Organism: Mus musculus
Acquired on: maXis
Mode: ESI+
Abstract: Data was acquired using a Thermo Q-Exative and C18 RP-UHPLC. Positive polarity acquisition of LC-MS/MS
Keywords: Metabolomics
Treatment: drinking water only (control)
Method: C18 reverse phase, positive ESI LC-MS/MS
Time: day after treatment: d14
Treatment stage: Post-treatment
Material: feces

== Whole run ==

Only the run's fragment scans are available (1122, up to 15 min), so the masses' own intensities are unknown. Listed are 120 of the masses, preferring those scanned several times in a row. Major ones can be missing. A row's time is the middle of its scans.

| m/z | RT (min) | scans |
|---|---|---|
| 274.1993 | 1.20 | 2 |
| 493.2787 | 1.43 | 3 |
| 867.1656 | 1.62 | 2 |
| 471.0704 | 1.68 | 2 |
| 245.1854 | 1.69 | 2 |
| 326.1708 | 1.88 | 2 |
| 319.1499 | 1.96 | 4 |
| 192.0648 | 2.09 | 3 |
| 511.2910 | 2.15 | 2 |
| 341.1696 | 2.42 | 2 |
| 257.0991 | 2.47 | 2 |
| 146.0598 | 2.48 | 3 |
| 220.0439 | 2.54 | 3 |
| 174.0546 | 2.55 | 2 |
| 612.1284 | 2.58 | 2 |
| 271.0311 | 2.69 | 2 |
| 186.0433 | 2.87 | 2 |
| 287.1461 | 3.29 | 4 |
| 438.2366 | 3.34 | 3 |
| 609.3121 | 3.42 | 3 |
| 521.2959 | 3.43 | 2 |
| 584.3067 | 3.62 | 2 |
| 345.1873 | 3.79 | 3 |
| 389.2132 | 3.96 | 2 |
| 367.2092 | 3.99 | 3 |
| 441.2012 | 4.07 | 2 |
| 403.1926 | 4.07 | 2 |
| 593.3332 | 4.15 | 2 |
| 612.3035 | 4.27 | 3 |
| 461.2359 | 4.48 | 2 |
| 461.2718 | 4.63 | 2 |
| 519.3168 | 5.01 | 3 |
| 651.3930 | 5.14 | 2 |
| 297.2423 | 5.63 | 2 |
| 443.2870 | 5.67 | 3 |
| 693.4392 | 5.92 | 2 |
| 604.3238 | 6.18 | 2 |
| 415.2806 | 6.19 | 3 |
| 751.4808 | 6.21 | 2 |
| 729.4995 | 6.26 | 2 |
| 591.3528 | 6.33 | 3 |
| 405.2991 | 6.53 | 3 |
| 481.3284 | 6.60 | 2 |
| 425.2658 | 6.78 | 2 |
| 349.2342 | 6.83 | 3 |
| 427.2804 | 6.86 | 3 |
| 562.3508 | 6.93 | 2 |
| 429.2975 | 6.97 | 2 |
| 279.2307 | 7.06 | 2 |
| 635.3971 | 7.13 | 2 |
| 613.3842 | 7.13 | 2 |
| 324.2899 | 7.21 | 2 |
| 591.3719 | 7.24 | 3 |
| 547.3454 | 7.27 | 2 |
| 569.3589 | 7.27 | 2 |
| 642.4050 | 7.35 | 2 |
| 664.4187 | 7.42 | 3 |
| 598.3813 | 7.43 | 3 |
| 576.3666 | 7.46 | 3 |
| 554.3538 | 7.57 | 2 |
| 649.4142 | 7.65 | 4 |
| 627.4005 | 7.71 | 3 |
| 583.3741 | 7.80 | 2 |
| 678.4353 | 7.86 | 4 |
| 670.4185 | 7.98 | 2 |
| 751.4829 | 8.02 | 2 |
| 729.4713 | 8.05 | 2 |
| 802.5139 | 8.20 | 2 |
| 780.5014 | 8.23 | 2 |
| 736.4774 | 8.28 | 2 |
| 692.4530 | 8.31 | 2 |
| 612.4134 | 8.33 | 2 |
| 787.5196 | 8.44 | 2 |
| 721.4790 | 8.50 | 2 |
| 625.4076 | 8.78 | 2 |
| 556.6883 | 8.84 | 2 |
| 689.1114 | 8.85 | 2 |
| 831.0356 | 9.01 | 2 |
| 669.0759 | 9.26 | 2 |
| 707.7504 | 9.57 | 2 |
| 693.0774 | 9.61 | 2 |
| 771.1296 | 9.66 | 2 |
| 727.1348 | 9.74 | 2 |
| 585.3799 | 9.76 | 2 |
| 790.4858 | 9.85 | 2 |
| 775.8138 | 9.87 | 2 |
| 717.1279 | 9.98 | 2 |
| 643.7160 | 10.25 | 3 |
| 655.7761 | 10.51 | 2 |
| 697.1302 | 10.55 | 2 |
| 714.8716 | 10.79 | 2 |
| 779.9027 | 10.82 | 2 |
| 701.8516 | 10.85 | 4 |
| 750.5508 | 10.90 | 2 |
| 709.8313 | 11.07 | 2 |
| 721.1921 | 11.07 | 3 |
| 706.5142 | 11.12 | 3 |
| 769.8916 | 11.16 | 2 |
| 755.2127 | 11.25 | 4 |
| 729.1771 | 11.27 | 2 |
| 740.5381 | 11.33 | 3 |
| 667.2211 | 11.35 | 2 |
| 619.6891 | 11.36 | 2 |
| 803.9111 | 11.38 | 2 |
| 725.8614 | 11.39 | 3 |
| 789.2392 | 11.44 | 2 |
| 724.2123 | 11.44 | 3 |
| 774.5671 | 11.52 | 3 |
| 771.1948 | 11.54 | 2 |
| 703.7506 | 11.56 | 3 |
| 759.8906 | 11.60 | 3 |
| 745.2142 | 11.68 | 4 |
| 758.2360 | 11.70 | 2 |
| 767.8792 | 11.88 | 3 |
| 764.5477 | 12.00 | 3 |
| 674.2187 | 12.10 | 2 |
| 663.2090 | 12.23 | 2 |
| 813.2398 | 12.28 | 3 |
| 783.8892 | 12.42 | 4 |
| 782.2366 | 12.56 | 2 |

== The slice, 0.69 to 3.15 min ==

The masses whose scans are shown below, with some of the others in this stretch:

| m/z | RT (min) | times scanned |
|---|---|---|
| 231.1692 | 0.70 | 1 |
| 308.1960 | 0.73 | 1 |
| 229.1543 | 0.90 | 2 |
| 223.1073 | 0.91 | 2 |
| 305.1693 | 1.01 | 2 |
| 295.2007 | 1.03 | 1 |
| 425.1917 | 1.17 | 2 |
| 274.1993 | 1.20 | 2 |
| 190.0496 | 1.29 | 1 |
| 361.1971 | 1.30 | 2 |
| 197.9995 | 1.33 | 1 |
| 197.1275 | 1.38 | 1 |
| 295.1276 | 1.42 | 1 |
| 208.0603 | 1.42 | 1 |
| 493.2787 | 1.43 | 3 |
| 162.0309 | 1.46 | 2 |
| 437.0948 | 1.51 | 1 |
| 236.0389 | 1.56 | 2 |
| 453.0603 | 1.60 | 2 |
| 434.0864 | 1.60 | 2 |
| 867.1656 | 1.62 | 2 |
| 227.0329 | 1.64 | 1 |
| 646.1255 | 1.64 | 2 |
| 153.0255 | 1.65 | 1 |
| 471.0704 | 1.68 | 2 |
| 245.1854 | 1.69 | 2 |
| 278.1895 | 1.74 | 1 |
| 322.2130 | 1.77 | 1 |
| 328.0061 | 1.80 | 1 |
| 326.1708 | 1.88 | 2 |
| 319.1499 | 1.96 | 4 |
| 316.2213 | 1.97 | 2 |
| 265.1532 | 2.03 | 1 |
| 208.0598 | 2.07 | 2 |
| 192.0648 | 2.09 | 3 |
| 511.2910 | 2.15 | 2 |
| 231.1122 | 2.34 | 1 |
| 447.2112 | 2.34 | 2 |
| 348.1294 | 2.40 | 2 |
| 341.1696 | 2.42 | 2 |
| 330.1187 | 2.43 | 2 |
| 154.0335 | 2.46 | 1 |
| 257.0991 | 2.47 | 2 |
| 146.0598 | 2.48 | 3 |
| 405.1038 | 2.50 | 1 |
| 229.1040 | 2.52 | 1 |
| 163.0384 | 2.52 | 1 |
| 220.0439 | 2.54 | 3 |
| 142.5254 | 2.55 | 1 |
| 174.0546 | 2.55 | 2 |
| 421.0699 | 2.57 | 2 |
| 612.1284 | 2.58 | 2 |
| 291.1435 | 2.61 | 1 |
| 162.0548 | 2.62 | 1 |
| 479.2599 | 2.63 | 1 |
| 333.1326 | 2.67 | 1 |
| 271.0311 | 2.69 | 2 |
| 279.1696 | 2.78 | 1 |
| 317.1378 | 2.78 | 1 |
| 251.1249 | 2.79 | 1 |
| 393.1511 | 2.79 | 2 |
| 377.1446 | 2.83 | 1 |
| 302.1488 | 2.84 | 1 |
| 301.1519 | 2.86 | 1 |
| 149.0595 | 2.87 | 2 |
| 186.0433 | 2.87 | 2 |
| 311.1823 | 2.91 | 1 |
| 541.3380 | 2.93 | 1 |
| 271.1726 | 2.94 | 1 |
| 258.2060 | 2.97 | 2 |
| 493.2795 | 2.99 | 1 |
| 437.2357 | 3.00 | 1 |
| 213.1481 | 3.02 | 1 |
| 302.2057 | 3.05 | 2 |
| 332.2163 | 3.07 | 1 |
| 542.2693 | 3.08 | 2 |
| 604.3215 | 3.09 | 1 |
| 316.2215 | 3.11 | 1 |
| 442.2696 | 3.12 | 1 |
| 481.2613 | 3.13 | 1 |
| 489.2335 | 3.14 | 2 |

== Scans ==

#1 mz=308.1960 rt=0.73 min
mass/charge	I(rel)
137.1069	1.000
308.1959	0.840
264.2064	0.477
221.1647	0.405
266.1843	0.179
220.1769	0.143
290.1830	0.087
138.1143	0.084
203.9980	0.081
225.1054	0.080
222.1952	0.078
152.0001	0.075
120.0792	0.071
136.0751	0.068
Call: Ion C16H26N3O3+, likely [M+H]+ of C16H25N3O3; structure open.
Assigned peaks: 136.0751 C8H10NO+ | 137.1069 C8H13N2+ | 221.1647 C13H21N2O+ (loss of C3H5NO2) | 222.1952 C13H24N3+ (loss of C3H2O3) | 264.2064 C15H26N3O+ (loss of CO2) | 266.1843 C14H24N3O2+ (loss of C2H2O) | 308.1959 precursor

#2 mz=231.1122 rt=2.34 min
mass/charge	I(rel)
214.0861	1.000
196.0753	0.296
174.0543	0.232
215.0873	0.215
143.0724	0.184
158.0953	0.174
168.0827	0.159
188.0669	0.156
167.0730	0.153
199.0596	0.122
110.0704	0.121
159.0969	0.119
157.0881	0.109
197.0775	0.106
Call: The ion is C13H15N2O2+.
Assigned peaks: 143.0724 C10H9N+• | 157.0881 C11H11N+• | 158.0953 C11H12N+ (loss of C2H3NO2) | 167.0730 C12H9N+• | 174.0543 C10H8NO2+ (loss of C3H7N) | 196.0753 C13H10NO+ (loss of H2O + NH3) | 214.0861 C13H12NO2+ (loss of NH3)

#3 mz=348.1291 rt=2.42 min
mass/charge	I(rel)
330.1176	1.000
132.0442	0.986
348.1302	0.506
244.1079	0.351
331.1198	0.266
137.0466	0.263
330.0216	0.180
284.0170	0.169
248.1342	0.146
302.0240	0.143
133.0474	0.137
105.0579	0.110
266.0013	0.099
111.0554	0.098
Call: Neutral losses: H2O to 330.1176. By mass alone: 111.0554 C5H7N2O+. Candidate ion formulas, none certain: C15H18N5O5+, score 0.23.

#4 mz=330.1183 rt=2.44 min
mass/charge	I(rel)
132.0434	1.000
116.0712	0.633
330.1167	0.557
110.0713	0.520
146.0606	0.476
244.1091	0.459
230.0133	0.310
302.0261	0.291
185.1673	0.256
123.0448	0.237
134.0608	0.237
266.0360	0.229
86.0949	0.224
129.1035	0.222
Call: Tentative composition C15H16N5O4+. A better scan would help confirm this.

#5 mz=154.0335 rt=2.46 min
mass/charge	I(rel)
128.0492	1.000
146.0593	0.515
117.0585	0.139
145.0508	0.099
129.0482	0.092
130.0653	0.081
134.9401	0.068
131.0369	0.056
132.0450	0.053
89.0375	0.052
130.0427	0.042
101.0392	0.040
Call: No confident match or formula.

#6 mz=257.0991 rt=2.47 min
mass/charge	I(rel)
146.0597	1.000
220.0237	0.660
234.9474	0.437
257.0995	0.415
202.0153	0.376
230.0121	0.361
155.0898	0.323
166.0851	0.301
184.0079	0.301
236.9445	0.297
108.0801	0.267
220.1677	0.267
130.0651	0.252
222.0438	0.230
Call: By mass alone: 130.0651 C9H8N+, 108.0801 C7H10N+.

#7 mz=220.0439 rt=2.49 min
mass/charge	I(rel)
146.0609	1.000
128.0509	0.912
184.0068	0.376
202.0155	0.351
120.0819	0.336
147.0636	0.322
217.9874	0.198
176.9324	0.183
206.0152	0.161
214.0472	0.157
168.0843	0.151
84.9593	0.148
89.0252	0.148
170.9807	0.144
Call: Unknown.

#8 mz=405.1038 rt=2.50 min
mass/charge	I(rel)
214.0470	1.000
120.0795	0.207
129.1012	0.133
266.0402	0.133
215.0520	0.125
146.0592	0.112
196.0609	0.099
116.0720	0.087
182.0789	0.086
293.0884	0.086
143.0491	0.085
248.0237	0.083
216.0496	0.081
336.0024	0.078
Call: Candidate ion formulas, none certain: C18H21N4O3S2+, score 0.13.

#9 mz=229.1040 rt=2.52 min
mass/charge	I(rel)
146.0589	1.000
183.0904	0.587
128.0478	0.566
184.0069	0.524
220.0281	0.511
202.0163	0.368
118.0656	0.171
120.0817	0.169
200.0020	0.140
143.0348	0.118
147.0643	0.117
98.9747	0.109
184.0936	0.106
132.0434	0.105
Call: Unassigned.

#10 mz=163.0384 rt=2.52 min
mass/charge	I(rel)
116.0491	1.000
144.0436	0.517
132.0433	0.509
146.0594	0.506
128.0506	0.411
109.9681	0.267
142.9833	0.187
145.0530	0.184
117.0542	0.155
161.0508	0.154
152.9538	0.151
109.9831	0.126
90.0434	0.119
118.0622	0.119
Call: The ion is C9H7O3+. A better scan would help confirm this. Some main peaks are unassigned, so the spectrum may be mixed.

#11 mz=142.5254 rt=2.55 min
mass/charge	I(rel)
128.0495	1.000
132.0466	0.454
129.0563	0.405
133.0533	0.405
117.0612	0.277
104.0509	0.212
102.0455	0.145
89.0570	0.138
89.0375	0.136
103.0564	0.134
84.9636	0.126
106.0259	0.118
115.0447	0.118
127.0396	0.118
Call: Not annotated.

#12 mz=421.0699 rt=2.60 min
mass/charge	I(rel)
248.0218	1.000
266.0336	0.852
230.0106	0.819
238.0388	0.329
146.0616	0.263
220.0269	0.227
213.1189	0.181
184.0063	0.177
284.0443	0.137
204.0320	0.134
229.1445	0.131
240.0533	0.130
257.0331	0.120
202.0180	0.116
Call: Unassigned.

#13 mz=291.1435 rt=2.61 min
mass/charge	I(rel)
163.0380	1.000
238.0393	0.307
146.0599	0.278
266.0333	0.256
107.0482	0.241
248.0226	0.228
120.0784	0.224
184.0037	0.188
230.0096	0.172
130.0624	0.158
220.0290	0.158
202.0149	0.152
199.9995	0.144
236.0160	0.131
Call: Tentative composition C14H19N4O3+. A better scan would help confirm this. Some main peaks are unassigned, so the spectrum may be mixed.

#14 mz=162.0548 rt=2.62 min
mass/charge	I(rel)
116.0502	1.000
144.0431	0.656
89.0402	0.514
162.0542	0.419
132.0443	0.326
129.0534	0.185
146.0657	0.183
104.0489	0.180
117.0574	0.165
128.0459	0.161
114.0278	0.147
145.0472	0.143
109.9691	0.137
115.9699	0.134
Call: Ion C9H8NO2+, likely [M+H]+ of C9H7NO2; structure open.

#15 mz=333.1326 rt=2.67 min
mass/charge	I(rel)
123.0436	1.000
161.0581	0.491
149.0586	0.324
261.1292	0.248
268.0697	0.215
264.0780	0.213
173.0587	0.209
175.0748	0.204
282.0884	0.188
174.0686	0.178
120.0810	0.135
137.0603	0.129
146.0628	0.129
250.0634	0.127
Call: By mass alone: 120.0810 C8H10N+.

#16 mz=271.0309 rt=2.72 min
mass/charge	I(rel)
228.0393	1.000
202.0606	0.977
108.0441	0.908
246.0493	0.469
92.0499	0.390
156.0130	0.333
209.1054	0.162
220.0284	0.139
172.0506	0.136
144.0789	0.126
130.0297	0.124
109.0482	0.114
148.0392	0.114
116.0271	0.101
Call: The ion is C9H11N4O2S2+. Some main peaks are unassigned, so the spectrum may be mixed.

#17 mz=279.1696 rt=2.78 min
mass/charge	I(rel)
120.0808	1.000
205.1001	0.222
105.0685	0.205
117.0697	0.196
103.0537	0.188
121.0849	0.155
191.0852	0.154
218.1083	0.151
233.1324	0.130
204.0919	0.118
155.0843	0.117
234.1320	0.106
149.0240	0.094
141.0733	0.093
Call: Tentatively Phenylalanylisoleucine, CCC(C)C(NC(=O)C(N)Cc1ccccc1)C(=O)O or a related isomer (C15H22N2O3, [M+H]+). Class: Carboxylic acids and derivatives.
Assigned peaks: 103.0537 C8H7+ | 117.0697 C9H9+ | 120.0808 C8H10N+ | 155.0843 C12H11+

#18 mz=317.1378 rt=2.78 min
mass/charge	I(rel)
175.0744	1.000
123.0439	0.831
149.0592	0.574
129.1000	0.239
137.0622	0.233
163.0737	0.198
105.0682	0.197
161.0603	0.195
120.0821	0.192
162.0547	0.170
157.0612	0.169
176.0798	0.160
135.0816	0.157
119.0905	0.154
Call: By mass alone: 123.0439 C7H7O2+.

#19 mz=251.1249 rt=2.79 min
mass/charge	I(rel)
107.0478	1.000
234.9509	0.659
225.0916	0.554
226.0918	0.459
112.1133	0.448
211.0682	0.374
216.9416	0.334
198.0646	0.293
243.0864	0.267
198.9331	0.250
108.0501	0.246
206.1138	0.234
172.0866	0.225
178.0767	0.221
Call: Unknown.

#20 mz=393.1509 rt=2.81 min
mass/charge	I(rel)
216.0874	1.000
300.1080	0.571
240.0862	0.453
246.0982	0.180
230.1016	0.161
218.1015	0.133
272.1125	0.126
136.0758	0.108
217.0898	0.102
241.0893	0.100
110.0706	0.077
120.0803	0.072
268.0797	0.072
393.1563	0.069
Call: Tentatively COC(=O)NC(C(=O)OC)C(O)Cc1c(C)nc2n(C)c3nc[nH]c3c(=O)n12 (C16H20N6O6, [M+H]+).
Assigned peaks: 110.0706 C5H8N3+ | 120.0803 C8H10N+ | 136.0758 C8H10NO+ | 216.0874 C10H10N5O+ | 218.1015 C9H16NO5+ | 230.1016 C10H16NO5+ | 246.0982 C11H12N5O2+ | 300.1080 C14H14N5O3+ (loss of C2H7NO3)
Ranked candidates for C16H20N6O6 [M+H]+: COC(=O)NC(C(=O)OC)C(O)Cc1c(C)nc2n(C)c3nc[nH]c3c(=O)n12 0.62 | COC(=O)NC(CC(O)c1c(C)nc2n(C)c3nc[nH]c3c(=O)n12)C(=O)OC (in silico) 0.03 | something else 0.35

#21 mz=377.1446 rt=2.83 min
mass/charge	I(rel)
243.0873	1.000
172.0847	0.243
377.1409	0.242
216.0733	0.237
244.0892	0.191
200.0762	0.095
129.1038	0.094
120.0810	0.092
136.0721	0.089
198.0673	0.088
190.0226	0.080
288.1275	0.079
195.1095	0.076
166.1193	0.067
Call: Tentatively Riboflavin, Cc1cc2nc3c(=O)[nH]c(=O)nc-3n(CC(O)C(O)C(O)CO)c2cc1C (C17H20N4O6, [M+H]+). Class: Pteridines and derivatives.
Assigned peaks: 120.0810 C8H10N+ | 136.0721 C3H10N3O3+ | 216.0733 C8H12N2O5+• | 243.0873 C12H11N4O2+ | 377.1409 precursor
Ranked candidates for C17H20N4O6 [M+H]+: Riboflavin, Cc1cc2nc3c(=O)[nH]c(=O)nc-3n(CC(O)C(O)C(O)CO)c2cc1C 0.56 | Cc1ccc2c(nc3c(=O)[nH]c(=O)nc-3n2CC(O)C(O)C(O)CO)c1C 0.08 | Cc1cc2nc3c(=O)n(O)c(=O)nc-3n(CC(O)C(O)CCO)c2cc1C (in silico) 0.03 | something else 0.33

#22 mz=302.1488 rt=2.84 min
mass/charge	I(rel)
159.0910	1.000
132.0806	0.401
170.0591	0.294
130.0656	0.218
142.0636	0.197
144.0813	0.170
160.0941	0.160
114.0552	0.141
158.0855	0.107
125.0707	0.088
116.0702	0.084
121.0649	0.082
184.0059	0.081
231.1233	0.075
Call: [M+H]+ of C16H19N3O3; probably trp-pro, NC(Cc1c[nH]c2ccccc12)C(=O)N1CCCC1C(=O)O or a near isomer. Class: Carboxylic acids and derivatives.
Assigned peaks: 114.0552 C5H8NO2+ | 116.0702 C5H10NO2+ | 121.0649 C8H9O+ | 125.0707 C6H9N2O+ | 130.0656 C9H8N+ | 132.0806 C9H10N+ | 144.0813 C10H10N+ | 159.0910 C10H11N2+ | 170.0591 C11H8NO+

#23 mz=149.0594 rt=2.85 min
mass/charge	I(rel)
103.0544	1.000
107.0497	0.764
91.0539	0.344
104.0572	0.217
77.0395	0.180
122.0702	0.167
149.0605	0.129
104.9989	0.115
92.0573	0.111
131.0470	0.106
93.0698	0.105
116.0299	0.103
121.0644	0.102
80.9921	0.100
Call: Ion C9H9O2+, likely [M+H]+ of C9H8O2; structure open.
Assigned peaks: 91.0539 C7H7+ (loss of C2H2O2) | 93.0698 C7H9+ (loss of C2O2) | 103.0544 C8H7+ (loss of CH2O2) | 107.0497 C7H7O+ (loss of C2H2O) | 121.0644 C8H9O+ (loss of CO) | 149.0605 precursor

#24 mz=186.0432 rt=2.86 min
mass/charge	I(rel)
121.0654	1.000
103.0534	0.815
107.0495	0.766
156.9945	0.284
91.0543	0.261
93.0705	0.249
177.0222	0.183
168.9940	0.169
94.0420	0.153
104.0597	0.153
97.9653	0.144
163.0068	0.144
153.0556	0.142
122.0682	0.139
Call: By mass alone: 107.0495 C7H7O+.

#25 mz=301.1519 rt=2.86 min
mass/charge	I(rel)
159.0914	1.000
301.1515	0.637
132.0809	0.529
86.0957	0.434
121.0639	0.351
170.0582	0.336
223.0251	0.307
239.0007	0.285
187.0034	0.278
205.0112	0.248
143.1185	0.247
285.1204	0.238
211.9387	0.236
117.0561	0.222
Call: The ion is C15H22N2NaO3+. Another ion of the same compound would help confirm this.

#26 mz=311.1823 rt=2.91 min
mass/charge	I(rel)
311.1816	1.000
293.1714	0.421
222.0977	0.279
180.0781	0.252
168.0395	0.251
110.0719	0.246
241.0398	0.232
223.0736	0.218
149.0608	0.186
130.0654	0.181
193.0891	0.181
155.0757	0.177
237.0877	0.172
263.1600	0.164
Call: Tentative composition C15H28NaO5+. The call may need more than this one scan. Some main peaks are unassigned, so the spectrum may be mixed.

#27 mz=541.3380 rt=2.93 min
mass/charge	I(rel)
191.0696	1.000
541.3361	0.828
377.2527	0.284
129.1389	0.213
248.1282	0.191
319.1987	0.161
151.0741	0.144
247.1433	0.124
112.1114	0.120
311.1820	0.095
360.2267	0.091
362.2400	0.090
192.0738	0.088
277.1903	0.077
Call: Ion C30H45N4O5+, likely [M+H]+ of C30H44N4O5; structure open.
Assigned peaks: 112.1114 C7H14N+ | 129.1389 C7H17N2+ | 151.0741 C9H11O2+ | 191.0696 C11H11O3+ | 247.1433 C14H19N2O2+ | 248.1282 C14H18NO3+ | 277.1903 C16H25N2O2+ | 360.2267 C20H30N3O3+ | 377.2527 C20H33N4O3+ | 541.3361 precursor

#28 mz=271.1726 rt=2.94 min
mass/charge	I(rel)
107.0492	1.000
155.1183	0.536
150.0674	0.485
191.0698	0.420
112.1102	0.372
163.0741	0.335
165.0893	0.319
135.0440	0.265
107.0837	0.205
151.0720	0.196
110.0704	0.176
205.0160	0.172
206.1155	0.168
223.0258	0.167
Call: Unassigned.

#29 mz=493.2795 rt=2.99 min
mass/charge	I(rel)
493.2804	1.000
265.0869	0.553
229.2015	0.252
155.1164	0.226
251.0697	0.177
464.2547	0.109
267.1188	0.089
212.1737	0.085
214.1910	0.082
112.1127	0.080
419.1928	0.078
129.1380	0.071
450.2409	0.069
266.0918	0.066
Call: Ion C28H37N4O4+, likely [M+H]+ of C28H36N4O4; structure open.
Assigned peaks: 112.1127 C7H14N+ | 129.1380 C7H17N2+ | 214.1910 C11H24N3O+ | 229.2015 C11H25N4O+ | 251.0697 C16H11O3+ | 265.0869 C20H11N+• | 464.2547 C27H34N3O4+ (loss of CH3N) | 493.2804 precursor
Ranked candidates for C28H36N4O4 [M+H]+: O=C1C2c3cc(ccc3OC2c2ccc(O)cc2)C2CC(O)=NCCCN1CCCCNCCCN2 0.27 | O=C1CC2NCCCNCCCCN(CCCN1)C(=O)C=Cc1ccc(O)c(c1)Oc1ccc2cc1 0.15 | O=C1CC2NCCCNCCCCN(CCCN1)C(=O)C1c3c(cccc32)OC1c1ccc(O)cc1 0.14 | something else 0.44

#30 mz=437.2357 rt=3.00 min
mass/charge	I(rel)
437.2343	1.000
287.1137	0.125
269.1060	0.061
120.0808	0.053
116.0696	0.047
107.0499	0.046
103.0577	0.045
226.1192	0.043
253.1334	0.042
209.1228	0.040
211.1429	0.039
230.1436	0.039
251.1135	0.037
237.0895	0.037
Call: By mass alone: 120.0808 C8H10N+, 116.0696 C5H10NO2+.

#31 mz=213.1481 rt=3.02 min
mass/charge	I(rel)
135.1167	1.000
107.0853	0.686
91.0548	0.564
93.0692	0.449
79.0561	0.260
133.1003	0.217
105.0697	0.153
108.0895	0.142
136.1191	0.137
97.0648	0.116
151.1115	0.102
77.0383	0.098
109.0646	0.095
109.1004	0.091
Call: The ion is C12H21O3+. A better scan would help confirm this.
Assigned peaks: 77.0383 C6H5+ | 91.0548 C7H7+ | 93.0692 C7H9+ | 97.0648 C6H9O+ | 105.0697 C8H9+ | 107.0853 C8H11+ | 109.0646 C7H9O+ | 109.1004 C8H13+ | 133.1003 C10H13+ | 135.1167 C10H15+ (loss of C2H6O3) | 151.1115 C10H15O+ (loss of C2H6O2)
Ranked candidates for C12H20O3 [M+H]+: Dihydrojasmonic Acid, CCCCCC1C(=O)CCC1CC(=O)O 0.17 | something else 0.83

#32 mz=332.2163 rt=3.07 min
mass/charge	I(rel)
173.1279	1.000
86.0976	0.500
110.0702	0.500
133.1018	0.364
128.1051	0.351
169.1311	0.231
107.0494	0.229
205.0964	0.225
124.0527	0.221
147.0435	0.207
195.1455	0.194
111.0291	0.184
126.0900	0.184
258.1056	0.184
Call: Tentative composition C15H30N3O5+. A better scan would help confirm this.

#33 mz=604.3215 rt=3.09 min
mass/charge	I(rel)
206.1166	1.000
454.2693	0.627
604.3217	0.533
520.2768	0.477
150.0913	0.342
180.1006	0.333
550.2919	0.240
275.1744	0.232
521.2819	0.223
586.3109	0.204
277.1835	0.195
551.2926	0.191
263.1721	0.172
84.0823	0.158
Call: Neutral losses: H2O to 586.3109. By mass alone: 150.0913 C9H12NO+.

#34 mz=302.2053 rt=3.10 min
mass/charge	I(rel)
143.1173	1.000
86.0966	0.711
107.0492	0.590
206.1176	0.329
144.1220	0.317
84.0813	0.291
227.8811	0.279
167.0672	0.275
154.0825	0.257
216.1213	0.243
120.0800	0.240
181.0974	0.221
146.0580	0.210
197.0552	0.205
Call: Tentative composition C14H28N3O4+. A better scan would help confirm this.

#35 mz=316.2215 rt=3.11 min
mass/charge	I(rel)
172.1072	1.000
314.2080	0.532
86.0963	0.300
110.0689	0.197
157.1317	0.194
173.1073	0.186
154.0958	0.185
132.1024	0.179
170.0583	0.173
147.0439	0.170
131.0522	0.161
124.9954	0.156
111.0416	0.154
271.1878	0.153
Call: By mass alone: 172.1072 C7H14N3O2+, 132.1024 C6H14NO2+, 86.0963 C5H12N+.

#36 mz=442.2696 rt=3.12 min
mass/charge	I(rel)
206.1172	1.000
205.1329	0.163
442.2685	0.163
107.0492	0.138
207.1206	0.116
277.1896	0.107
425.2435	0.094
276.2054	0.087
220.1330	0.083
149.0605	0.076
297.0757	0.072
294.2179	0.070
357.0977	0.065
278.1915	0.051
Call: Ion C25H36N3O4+, likely [M+H]+ of C25H35N3O4; structure open.
Assigned peaks: 107.0492 C7H7O+ | 205.1329 C12H17N2O+ | 206.1172 C12H16NO2+ | 220.1330 C13H18NO2+ | 276.2054 C16H26N3O+ | 277.1896 C16H25N2O2+ | 294.2179 C16H28N3O2+ | 425.2435 C25H33N2O4+ (loss of NH3) | 442.2685 precursor
Ranked candidates for C25H35N3O4 [M+H]+: NCCCCN(CCCNC(=O)CCc1ccc(O)cc1)C(=O)CCc1ccc(O)cc1 (in silico) 0.11 | O=C(CCc1ccc(O)cc1)NCCCCNCCCNC(=O)CCc1ccc(O)cc1 (in silico) 0.05 | something else 0.84

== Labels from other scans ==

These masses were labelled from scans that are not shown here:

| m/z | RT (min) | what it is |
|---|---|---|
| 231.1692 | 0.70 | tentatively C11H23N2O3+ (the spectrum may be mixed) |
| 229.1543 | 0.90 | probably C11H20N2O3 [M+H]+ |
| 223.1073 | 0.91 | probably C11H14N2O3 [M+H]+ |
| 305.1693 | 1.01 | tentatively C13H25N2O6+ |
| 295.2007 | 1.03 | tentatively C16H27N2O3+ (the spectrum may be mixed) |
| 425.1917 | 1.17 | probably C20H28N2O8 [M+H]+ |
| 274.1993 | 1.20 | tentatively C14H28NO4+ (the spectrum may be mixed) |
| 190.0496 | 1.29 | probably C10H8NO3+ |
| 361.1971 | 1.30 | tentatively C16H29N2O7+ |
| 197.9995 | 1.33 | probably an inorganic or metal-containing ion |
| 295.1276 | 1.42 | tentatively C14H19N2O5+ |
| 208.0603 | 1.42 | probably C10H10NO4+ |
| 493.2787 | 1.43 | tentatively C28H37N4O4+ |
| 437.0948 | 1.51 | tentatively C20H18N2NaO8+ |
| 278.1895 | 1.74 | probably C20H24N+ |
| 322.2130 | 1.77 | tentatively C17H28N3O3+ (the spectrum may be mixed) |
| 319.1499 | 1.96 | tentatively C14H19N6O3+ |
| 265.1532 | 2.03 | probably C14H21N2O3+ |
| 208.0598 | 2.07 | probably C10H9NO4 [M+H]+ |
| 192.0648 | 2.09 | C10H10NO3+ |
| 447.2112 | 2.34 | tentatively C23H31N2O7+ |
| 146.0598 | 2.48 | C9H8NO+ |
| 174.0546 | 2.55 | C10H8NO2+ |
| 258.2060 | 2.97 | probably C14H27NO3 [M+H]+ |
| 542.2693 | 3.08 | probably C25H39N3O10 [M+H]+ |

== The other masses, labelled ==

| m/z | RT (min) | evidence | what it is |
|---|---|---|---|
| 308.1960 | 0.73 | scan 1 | probably C16H25N3O3 [M+H]+ |
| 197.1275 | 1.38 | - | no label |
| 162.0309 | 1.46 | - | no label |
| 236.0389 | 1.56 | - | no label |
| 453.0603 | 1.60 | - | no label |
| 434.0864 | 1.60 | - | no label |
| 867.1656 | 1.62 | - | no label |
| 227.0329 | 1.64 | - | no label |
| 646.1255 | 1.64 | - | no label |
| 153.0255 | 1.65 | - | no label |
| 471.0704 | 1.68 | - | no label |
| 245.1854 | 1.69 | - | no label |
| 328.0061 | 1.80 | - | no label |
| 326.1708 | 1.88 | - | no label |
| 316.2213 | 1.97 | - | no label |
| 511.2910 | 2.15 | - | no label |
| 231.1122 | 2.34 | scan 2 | C13H15N2O2+ |
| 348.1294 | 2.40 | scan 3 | no label |
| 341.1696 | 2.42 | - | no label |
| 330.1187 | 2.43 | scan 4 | tentatively C15H16N5O4+ |
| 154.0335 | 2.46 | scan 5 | no label |
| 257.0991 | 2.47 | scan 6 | no label |
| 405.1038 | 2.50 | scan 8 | no label |
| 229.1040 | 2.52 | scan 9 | no label |
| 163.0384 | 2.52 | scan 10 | probably C9H7O3+ (the spectrum may be mixed) |
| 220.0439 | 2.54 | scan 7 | no label |
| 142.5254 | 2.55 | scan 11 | no label |
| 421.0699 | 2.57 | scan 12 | no label |
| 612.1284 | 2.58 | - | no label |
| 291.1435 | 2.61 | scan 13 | tentatively C14H19N4O3+ (the spectrum may be mixed) |
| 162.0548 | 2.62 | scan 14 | probably C9H7NO2 [M+H]+ |
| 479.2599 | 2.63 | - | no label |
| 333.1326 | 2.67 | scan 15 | no label |
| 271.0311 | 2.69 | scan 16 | probably C9H11N4O2S2+ (the spectrum may be mixed) |
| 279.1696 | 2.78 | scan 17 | tentatively Phenylalanylisoleucine or an isomer, C15H22N2O3 [M+H]+ |
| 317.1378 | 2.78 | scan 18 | no label |
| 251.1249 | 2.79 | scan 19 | no label |
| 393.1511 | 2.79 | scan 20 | tentatively COC(=O)NC(C(=O)OC)C(O)Cc1c(C)nc2n(C)c3nc[nH]c3c(=O)n12, C16H20N6O6 [M+H]+ |
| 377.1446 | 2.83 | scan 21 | tentatively Riboflavin, C17H20N4O6 [M+H]+ |
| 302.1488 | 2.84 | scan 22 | likely trp-pro or an isomer, C16H19N3O3 [M+H]+ |
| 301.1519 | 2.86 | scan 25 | probably C15H22N2NaO3+ |
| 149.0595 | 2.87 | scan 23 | probably C9H8O2 [M+H]+ |
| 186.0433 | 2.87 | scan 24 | no label |
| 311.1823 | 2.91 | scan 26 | tentatively C15H28NaO5+ (the spectrum may be mixed) |
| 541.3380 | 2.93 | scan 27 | probably C30H44N4O5 [M+H]+ |
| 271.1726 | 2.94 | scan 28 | no label |
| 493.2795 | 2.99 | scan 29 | probably C28H36N4O4 [M+H]+ |
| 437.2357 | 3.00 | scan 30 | no label |
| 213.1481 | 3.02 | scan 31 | probably C12H21O3+ |
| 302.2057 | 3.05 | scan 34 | tentatively C14H28N3O4+ |
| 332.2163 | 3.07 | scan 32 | tentatively C15H30N3O5+ |
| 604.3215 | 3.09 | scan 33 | no label |
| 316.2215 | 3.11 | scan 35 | no label |
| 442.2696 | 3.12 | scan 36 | probably C25H35N3O4 [M+H]+ |
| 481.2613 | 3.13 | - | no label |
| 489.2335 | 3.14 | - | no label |